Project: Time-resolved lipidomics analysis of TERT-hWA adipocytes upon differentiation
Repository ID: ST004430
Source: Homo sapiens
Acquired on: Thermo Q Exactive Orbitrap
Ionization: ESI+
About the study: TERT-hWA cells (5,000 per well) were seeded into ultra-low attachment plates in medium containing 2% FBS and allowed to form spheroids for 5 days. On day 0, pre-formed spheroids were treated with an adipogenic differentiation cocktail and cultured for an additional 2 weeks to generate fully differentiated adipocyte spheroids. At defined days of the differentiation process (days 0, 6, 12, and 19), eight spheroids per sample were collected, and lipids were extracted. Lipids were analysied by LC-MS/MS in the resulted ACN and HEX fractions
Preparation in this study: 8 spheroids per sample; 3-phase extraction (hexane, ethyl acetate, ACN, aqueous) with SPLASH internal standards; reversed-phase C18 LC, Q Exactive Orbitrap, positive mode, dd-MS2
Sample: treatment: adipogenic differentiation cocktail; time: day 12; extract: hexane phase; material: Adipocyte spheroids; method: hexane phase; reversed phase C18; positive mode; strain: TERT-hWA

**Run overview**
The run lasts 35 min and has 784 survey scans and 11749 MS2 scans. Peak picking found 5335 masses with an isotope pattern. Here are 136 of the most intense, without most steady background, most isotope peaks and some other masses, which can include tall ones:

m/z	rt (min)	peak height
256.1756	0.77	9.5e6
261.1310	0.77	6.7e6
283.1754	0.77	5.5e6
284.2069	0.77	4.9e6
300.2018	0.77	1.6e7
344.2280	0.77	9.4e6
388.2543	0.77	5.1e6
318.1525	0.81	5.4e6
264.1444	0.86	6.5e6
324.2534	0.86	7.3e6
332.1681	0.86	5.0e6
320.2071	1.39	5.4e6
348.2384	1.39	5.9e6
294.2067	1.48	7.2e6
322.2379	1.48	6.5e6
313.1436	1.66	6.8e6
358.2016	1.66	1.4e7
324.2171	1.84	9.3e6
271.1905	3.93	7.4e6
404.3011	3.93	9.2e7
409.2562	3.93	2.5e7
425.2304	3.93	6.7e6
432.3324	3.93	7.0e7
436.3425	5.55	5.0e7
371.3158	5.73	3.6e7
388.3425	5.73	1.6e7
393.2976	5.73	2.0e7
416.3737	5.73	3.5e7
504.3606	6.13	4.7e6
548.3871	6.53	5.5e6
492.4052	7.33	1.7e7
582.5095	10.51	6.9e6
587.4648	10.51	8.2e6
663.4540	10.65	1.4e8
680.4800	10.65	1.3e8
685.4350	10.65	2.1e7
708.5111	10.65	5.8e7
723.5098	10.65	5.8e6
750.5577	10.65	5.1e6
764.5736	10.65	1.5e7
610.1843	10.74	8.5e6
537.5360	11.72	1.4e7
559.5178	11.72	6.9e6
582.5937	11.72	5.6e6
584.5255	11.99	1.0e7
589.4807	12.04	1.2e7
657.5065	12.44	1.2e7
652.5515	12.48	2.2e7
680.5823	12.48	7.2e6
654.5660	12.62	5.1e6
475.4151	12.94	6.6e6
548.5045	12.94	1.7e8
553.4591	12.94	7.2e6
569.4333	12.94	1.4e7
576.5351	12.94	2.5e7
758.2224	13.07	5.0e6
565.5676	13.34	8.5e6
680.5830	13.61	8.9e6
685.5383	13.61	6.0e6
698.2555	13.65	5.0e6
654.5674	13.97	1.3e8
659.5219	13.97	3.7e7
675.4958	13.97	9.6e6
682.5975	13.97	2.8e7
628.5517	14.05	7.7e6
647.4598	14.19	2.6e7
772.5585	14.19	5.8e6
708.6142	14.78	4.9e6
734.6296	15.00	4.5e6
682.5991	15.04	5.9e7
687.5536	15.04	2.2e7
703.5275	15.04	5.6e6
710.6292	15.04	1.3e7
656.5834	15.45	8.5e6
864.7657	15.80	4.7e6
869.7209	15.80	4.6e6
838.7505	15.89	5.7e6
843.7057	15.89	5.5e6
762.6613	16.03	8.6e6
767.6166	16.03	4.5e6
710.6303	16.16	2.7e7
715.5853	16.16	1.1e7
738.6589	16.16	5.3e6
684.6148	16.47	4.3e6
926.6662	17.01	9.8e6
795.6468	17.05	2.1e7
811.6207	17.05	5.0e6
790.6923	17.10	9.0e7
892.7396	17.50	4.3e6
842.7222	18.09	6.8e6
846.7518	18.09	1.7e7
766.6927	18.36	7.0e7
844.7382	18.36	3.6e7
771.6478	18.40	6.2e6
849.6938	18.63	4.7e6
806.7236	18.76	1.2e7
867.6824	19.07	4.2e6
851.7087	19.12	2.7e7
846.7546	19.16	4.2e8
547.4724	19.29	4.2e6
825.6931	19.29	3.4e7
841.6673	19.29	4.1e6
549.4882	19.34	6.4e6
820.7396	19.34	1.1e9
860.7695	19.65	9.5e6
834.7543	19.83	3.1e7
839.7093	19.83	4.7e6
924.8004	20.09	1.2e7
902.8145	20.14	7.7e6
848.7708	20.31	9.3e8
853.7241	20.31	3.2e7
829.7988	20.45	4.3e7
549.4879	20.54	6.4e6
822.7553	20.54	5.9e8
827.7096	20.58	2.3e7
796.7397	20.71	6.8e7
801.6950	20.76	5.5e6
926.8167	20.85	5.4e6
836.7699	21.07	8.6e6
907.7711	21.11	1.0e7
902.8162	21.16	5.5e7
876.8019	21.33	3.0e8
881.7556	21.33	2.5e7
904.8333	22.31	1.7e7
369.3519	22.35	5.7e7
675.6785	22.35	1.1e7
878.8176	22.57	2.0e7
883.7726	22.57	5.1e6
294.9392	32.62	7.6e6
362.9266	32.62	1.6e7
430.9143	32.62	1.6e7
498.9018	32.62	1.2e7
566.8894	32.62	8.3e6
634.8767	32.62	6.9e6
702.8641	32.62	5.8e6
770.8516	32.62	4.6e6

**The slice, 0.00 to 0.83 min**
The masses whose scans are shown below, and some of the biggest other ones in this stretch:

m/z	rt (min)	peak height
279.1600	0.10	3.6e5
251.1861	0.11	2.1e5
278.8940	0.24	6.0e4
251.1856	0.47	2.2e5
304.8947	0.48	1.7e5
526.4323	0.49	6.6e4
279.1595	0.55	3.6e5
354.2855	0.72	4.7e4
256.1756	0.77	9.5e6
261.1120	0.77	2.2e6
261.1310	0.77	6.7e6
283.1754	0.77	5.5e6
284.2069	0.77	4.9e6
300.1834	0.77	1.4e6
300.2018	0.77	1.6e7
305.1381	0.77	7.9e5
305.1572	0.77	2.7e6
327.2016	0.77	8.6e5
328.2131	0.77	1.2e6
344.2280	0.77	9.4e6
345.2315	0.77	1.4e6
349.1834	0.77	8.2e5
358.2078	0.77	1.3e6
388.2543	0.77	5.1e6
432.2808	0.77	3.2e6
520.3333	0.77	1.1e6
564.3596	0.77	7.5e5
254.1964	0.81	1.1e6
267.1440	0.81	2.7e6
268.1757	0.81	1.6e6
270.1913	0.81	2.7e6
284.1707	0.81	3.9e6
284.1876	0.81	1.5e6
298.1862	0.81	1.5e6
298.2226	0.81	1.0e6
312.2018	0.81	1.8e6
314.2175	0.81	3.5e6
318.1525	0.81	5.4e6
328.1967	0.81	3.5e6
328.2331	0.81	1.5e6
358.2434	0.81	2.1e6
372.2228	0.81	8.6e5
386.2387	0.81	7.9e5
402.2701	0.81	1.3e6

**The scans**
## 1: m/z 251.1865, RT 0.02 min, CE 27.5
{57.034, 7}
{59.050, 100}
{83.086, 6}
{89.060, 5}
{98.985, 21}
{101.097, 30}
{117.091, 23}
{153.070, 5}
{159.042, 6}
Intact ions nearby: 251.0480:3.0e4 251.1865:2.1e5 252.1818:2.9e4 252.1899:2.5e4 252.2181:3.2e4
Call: Likely formula C12H26O5 ([M+H]+, ion C12H27O5+). Likely class: Organooxygen compounds.
Peak assignments:
57.034 C3H5O+
59.050 C3H7O+
83.086 C6H11+
89.060 C4H9O2+
101.097 C6H13O+
117.091 C6H13O2+
Candidates for C12H26O5 [M+H]+, with the chance of each:
Tetrapropylene glycol, CC(O)COC(C)COC(C)COC(C)CO, p=0.31
1-[2-[2-(2-hydroxypropoxy)propoxy]propoxy]propan-2-ol, CC(O)COCC(C)OCC(C)OCC(C)O, p=0.06
3-[3-[3-(3-hydroxypropoxy)propoxy]propoxy]propan-1-ol, OCCCOCCCOCCCOCCCO, p=0.05
CC(O)COC(C)COCC(C)OCC(C)O, p=0.03
none of these, p=0.55

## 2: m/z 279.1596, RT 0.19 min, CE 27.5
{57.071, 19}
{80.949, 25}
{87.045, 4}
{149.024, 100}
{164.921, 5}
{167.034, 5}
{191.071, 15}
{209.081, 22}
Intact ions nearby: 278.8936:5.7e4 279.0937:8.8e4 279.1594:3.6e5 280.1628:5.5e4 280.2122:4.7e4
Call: Likely formula C16H22O4 ([M+H]+, ion C16H23O4+). Likely class: Benzene and substituted derivatives.
Peak assignments:
57.071 C4H9+
87.045 C4H7O2+
149.024 C8H5O3+
167.034 C8H7O4+
191.071 C11H11O3+ loss of C5H12O
209.081 C11H13O4+ loss of C5H10
Candidates for C16H22O4 [M+H]+, with the chance of each:
2-O-pentan-2-yl 1-O-propyl benzene-1,2-dicarboxylate, CCCOC(=O)c1ccccc1C(=O)OC(C)CCC, p=0.06
Dibutyl phthalate, CCCCOC(=O)c1ccccc1C(=O)OCCCC, p=0.04
Diisobutyl phthalate, CC(C)COC(=O)c1ccccc1C(=O)OCC(C)C, p=0.03
none of these, p=0.87

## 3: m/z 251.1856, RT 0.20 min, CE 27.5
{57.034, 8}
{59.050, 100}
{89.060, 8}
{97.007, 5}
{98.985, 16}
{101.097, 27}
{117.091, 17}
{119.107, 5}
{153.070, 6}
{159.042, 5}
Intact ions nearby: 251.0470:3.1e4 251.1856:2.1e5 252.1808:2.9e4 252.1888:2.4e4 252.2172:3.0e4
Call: Likely formula C12H26O5 ([M+H]+, ion C12H27O5+). Likely class: Organooxygen compounds.
Peak assignments:
57.034 C3H5O+
59.050 C3H7O+
89.060 C4H9O2+
101.097 C6H13O+
117.091 C6H13O2+
119.107 C6H15O2+
Candidates for C12H26O5 [M+H]+, with the chance of each:
Tetrapropylene glycol, CC(O)COC(C)COC(C)COC(C)CO, p=0.31
1-[2-[2-(2-hydroxypropoxy)propoxy]propoxy]propan-2-ol, CC(O)COCC(C)OCC(C)OCC(C)O, p=0.06
3-[3-[3-(3-hydroxypropoxy)propoxy]propoxy]propan-1-ol, OCCCOCCCOCCCOCCCO, p=0.05
CC(O)COC(C)COCC(C)OCC(C)O, p=0.03
none of these, p=0.55

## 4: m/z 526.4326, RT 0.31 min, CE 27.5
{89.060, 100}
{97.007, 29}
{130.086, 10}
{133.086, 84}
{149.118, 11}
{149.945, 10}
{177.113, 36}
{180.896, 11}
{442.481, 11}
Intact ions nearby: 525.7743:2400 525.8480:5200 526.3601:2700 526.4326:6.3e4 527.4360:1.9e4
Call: Likely formula C27H56O8 ([M+NH4]+, ion C27H60NO8+). Likely class: Organooxygen compounds.
Peak assignments:
149.118 C7H17O3+
Candidates for C27H56O8 [M+NH4]+, with the chance of each:
CCCCCCCCCCCCCOCCOCCOCCOCCOCCOCCOCCO, p=0.19
CCCCCCCCCCCC(C)OCCOCCOCCOCCOCCOCCOCCO (in silico), p=0.10
none of these, p=0.71

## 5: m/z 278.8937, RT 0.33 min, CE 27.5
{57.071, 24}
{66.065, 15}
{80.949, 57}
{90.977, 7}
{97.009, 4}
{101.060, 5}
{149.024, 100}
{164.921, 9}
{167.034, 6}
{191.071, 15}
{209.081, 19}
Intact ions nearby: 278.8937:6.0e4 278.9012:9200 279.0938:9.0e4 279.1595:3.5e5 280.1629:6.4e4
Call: Small ions: 57.071 C4H9+. The spectrum may be mixed.

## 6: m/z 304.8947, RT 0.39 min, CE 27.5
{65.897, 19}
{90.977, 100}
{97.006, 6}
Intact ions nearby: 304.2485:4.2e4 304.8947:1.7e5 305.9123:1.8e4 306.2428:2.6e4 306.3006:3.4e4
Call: Reads as inorganic or metal-containing ion.

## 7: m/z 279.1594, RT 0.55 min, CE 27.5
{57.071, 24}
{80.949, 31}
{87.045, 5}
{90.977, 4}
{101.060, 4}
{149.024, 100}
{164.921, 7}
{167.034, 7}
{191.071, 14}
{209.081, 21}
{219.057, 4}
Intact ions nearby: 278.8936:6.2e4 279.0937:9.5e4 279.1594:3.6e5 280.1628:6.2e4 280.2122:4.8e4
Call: Likely formula C16H22O4 ([M+H]+, ion C16H23O4+). Likely class: Benzene and substituted derivatives.
Peak assignments:
57.071 C4H9+
87.045 C4H7O2+
101.060 C5H9O2+
149.024 C8H5O3+
167.034 C8H7O4+
191.071 C11H11O3+ loss of C5H12O
209.081 C11H13O4+ loss of C5H10
Candidates for C16H22O4 [M+H]+, with the chance of each:
2-O-pentan-2-yl 1-O-propyl benzene-1,2-dicarboxylate, CCCOC(=O)c1ccccc1C(=O)OC(C)CCC, p=0.05
Dibutyl phthalate, CCCCOC(=O)c1ccccc1C(=O)OCCCC, p=0.04
Diisobutyl phthalate, CC(C)COC(=O)c1ccccc1C(=O)OCC(C)C, p=0.03
none of these, p=0.88

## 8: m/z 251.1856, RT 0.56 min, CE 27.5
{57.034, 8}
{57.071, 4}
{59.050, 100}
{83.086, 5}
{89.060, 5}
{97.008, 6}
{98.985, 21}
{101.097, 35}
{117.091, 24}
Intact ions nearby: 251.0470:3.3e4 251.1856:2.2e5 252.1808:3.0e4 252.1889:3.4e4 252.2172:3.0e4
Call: Likely formula C12H26O5 ([M+H]+, ion C12H27O5+). Likely class: Organooxygen compounds.
Peak assignments:
57.034 C3H5O+
57.071 C4H9+
59.050 C3H7O+
83.086 C6H11+
89.060 C4H9O2+
101.097 C6H13O+
117.091 C6H13O2+
Candidates for C12H26O5 [M+H]+, with the chance of each:
Tetrapropylene glycol, CC(O)COC(C)COC(C)COC(C)CO, p=0.31
1-[2-[2-(2-hydroxypropoxy)propoxy]propoxy]propan-2-ol, CC(O)COCC(C)OCC(C)OCC(C)O, p=0.06
3-[3-[3-(3-hydroxypropoxy)propoxy]propoxy]propan-1-ol, OCCCOCCCOCCCOCCCO, p=0.05
CC(O)COC(C)COCC(C)OCC(C)O, p=0.03
none of these, p=0.55

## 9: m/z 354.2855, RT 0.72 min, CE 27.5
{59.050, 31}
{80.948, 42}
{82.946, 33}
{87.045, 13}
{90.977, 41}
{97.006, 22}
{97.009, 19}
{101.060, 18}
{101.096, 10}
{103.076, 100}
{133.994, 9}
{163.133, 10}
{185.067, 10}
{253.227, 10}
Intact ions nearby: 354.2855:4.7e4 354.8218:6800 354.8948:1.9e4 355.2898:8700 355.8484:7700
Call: Tentatively CCCCOCCOCCOCOCCOCCOCCCC (C17H36O6, [M+NH4]+).
Peak assignments:
59.050 C3H7O+
87.045 C4H7O2+
101.060 C5H9O2+
101.096 C6H13O+
103.076 C5H11O2+
163.133 C8H19O3+
Candidates for C17H36O6 [M+NH4]+, with the chance of each:
CCCCOCCOCCOCOCCOCCOCCCC, p=0.58
none of these, p=0.42

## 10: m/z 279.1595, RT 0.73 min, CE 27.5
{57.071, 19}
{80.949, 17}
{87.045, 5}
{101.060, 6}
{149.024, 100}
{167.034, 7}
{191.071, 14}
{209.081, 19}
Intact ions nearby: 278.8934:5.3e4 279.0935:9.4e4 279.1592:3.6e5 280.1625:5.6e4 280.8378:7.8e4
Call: Composition C16H23O4+; not identified further. Likely class: Benzene and substituted derivatives.
Peak assignments:
57.071 C4H9+
87.045 C4H7O2+
101.060 C5H9O2+
149.024 C8H5O3+
167.034 C8H7O4+
191.071 C11H11O3+ loss of C5H12O
209.081 C11H13O4+ loss of C5H10

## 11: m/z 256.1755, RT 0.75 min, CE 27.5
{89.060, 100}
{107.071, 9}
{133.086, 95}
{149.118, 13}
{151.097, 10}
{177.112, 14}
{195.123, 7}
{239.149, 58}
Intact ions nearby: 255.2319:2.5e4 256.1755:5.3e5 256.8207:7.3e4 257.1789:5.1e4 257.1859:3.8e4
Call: Best structure, with high confidence: pentaethylene glycol, OCCOCCOCCOCCOCCO (C10H22O6, [M+NH4]+). Likely class: Organooxygen compounds.
Peak assignments:
89.060 C4H9O2+
107.071 C4H11O3+
133.086 C6H13O3+
149.118 C7H17O3+
151.097 C6H15O4+
177.112 C8H17O4+
195.123 C8H19O5+ loss of C2H7NO
239.149 C10H23O6+ loss of NH3
Candidates for C10H22O6 [M+NH4]+, with the chance of each:
pentaethylene glycol, OCCOCCOCCOCCOCCO, p=0.91
none of these, p=0.09

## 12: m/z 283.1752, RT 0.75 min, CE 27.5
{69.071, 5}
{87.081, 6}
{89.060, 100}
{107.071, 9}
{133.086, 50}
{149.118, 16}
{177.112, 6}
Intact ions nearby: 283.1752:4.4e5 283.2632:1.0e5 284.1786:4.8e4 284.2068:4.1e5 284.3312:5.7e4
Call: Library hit: Hexaethylene glycol; C12H26O7; [M+H]+; OCCOCCOCCOCCOCCOCCO. Compound class: Organic oxygen compounds > Organooxygen compounds.
Peak assignments:
89.060 C4H9O2+
133.086 C6H13O3+
177.112 C8H17O4+

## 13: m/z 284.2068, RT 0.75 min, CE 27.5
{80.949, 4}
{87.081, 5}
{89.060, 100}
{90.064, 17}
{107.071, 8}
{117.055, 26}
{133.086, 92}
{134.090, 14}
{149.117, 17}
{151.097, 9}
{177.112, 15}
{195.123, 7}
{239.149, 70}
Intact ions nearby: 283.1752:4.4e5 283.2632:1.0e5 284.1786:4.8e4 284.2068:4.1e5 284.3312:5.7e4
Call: Likely formula C12H26O6 ([M+NH4]+, ion C12H30NO6+).
Peak assignments:
87.081 C5H11O+
89.060 C4H9O2+
107.071 C4H11O3+
117.055 C5H9O3+
133.086 C6H13O3+
149.117 C7H17O3+
151.097 C6H15O4+
195.123 C8H19O5+ loss of C4H11NO
239.149 C10H23O6+ loss of C2H7N

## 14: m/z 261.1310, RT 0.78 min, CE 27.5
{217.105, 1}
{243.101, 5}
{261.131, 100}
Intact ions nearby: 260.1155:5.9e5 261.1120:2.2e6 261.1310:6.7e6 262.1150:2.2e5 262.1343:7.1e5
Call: Comes out with scan 11, and the two masses fit one molecule, C10H22O6, as [M+NH4]+ there and [M+Na]+ here. So this ion is probably C10H22NaO6+.

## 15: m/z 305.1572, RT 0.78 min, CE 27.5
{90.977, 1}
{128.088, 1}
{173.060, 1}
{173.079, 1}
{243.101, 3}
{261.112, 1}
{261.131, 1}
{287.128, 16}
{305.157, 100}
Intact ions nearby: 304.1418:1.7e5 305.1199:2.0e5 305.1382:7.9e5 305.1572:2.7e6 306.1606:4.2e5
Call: Elutes with scan 12, and together they fit one molecule, C12H26O7, as [M+H]+ there and [M+Na]+ here. The ion is then C12H26NaO7+.

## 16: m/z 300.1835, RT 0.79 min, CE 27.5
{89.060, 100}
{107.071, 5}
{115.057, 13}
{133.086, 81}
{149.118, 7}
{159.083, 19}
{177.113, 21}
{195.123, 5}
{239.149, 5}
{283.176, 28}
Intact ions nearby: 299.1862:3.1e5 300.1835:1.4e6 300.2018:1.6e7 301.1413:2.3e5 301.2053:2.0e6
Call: Likely formula C12H24O7 ([M+NH4]+, ion C12H28NO7+). The selected precursor is its M+2 isotope peak. The spectrum may be mixed.

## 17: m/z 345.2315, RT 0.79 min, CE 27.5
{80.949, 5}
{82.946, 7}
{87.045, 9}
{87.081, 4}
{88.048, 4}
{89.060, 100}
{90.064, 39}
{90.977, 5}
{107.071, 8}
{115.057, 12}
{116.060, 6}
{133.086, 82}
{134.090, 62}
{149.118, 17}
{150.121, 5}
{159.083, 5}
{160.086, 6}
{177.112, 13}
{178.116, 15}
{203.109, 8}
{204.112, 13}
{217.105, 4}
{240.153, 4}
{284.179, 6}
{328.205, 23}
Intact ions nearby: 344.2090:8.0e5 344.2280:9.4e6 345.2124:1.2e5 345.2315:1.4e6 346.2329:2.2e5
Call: [M+NH4]+ of C14H30O8, probably heptaethylene glycol, OCCOCCOCCOCCOCCOCCOCCO. Likely class: Organooxygen compounds. The selected precursor is its M+1 isotope peak.

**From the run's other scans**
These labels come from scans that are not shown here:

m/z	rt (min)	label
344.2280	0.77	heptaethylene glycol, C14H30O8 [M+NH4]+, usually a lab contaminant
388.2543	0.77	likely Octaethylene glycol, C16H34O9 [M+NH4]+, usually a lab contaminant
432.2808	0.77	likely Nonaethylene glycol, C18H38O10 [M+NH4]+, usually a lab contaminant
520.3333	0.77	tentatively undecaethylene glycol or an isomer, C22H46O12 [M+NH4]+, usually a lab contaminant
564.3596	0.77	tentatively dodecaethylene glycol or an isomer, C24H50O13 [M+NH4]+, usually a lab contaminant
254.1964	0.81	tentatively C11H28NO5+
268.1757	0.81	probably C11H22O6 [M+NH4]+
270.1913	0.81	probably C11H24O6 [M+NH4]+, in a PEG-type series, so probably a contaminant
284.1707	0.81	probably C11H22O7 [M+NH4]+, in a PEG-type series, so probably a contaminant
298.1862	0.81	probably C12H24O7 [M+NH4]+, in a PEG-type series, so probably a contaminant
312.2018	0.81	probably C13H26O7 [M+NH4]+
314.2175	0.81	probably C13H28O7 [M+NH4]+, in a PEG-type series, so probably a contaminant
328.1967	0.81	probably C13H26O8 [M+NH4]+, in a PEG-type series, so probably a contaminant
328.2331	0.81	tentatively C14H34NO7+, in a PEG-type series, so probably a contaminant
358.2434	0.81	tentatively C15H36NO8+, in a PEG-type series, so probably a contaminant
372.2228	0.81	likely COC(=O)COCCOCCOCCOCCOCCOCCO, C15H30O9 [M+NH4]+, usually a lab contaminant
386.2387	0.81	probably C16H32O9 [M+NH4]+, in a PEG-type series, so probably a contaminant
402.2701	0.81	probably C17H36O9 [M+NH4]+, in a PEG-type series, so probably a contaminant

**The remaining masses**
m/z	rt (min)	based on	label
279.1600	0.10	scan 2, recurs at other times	probably C16H22O4 [M+H]+ (perhaps background, or a peak's tail)
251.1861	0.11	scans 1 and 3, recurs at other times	probably C12H26O5 [M+H]+ (perhaps background, or a peak's tail)
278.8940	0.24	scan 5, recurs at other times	not assigned (perhaps background, or a peak's tail)
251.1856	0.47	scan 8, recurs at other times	probably C12H26O5 [M+H]+ (perhaps background, or a peak's tail)
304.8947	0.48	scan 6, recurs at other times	probably an inorganic or metal-containing ion (perhaps background, or a peak's tail)
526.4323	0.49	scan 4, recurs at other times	probably C27H56O8 [M+NH4]+ (perhaps background, or a peak's tail)
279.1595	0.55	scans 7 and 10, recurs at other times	probably C16H22O4 [M+H]+ (perhaps background, or a peak's tail)
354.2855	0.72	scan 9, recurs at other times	tentatively CCCCOCCOCCOCOCCOCCOCCCC, C17H36O6 [M+NH4]+, usually a lab contaminant (perhaps background, or a peak's tail)
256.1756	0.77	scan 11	pentaethylene glycol, C10H22O6 [M+NH4]+, usually a lab contaminant
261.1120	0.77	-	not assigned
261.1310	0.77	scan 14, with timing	probably [M+Na]+ of the molecule that gives 256.1756 (pentaethylene glycol), usually a lab contaminant
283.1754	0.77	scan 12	putatively Hexaethylene glycol, C12H26O7 [M+H]+, usually a lab contaminant
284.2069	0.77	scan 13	probably C12H26O6 [M+NH4]+, in a PEG-type series, so probably a contaminant
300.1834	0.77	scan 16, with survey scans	probably an isotope peak of 298.1862
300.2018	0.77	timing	probably [M+NH4]+ of the molecule that gives 283.1754 (putatively Hexaethylene glycol), usually a lab contaminant
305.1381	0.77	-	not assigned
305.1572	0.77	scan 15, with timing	probably [M+Na]+ of the molecule that gives 283.1754 (putatively Hexaethylene glycol), usually a lab contaminant
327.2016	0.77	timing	probably [M+H]+ of the molecule that gives 344.2280 (heptaethylene glycol), usually a lab contaminant
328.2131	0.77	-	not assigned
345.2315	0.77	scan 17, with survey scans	probably an isotope peak of 344.2280
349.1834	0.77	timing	probably [M+Na]+ of the molecule that gives 344.2280 (heptaethylene glycol), usually a lab contaminant
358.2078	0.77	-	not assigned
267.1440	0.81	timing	probably [M+H]+ of the molecule that gives 284.1707 (C11H22O7), in a PEG-type series, so probably a contaminant
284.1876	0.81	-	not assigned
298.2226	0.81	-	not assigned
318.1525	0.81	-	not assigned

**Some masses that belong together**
- At 0.77 min, 2 masses probably come from one molecule, pentaethylene glycol (C10H22O6), usually a lab contaminant: 256.1756 [M+NH4]+ and 261.1310 [M+Na]+.
- At 0.77 min, 3 masses probably come from one molecule, putatively Hexaethylene glycol (C12H26O7), usually a lab contaminant: 283.1754 [M+H]+, 305.1572 [M+Na]+ and 300.2018 [M+NH4]+.
- At 0.77 min, 3 masses probably come from one molecule, heptaethylene glycol (C14H30O8), usually a lab contaminant: 344.2280 [M+NH4]+, 327.2016 [M+H]+ and 349.1834 [M+Na]+.
- At 0.81 min, 2 masses probably come from one molecule, C11H22O7, in a PEG-type series, so probably a contaminant: 284.1707 [M+NH4]+ and 267.1440 [M+H]+.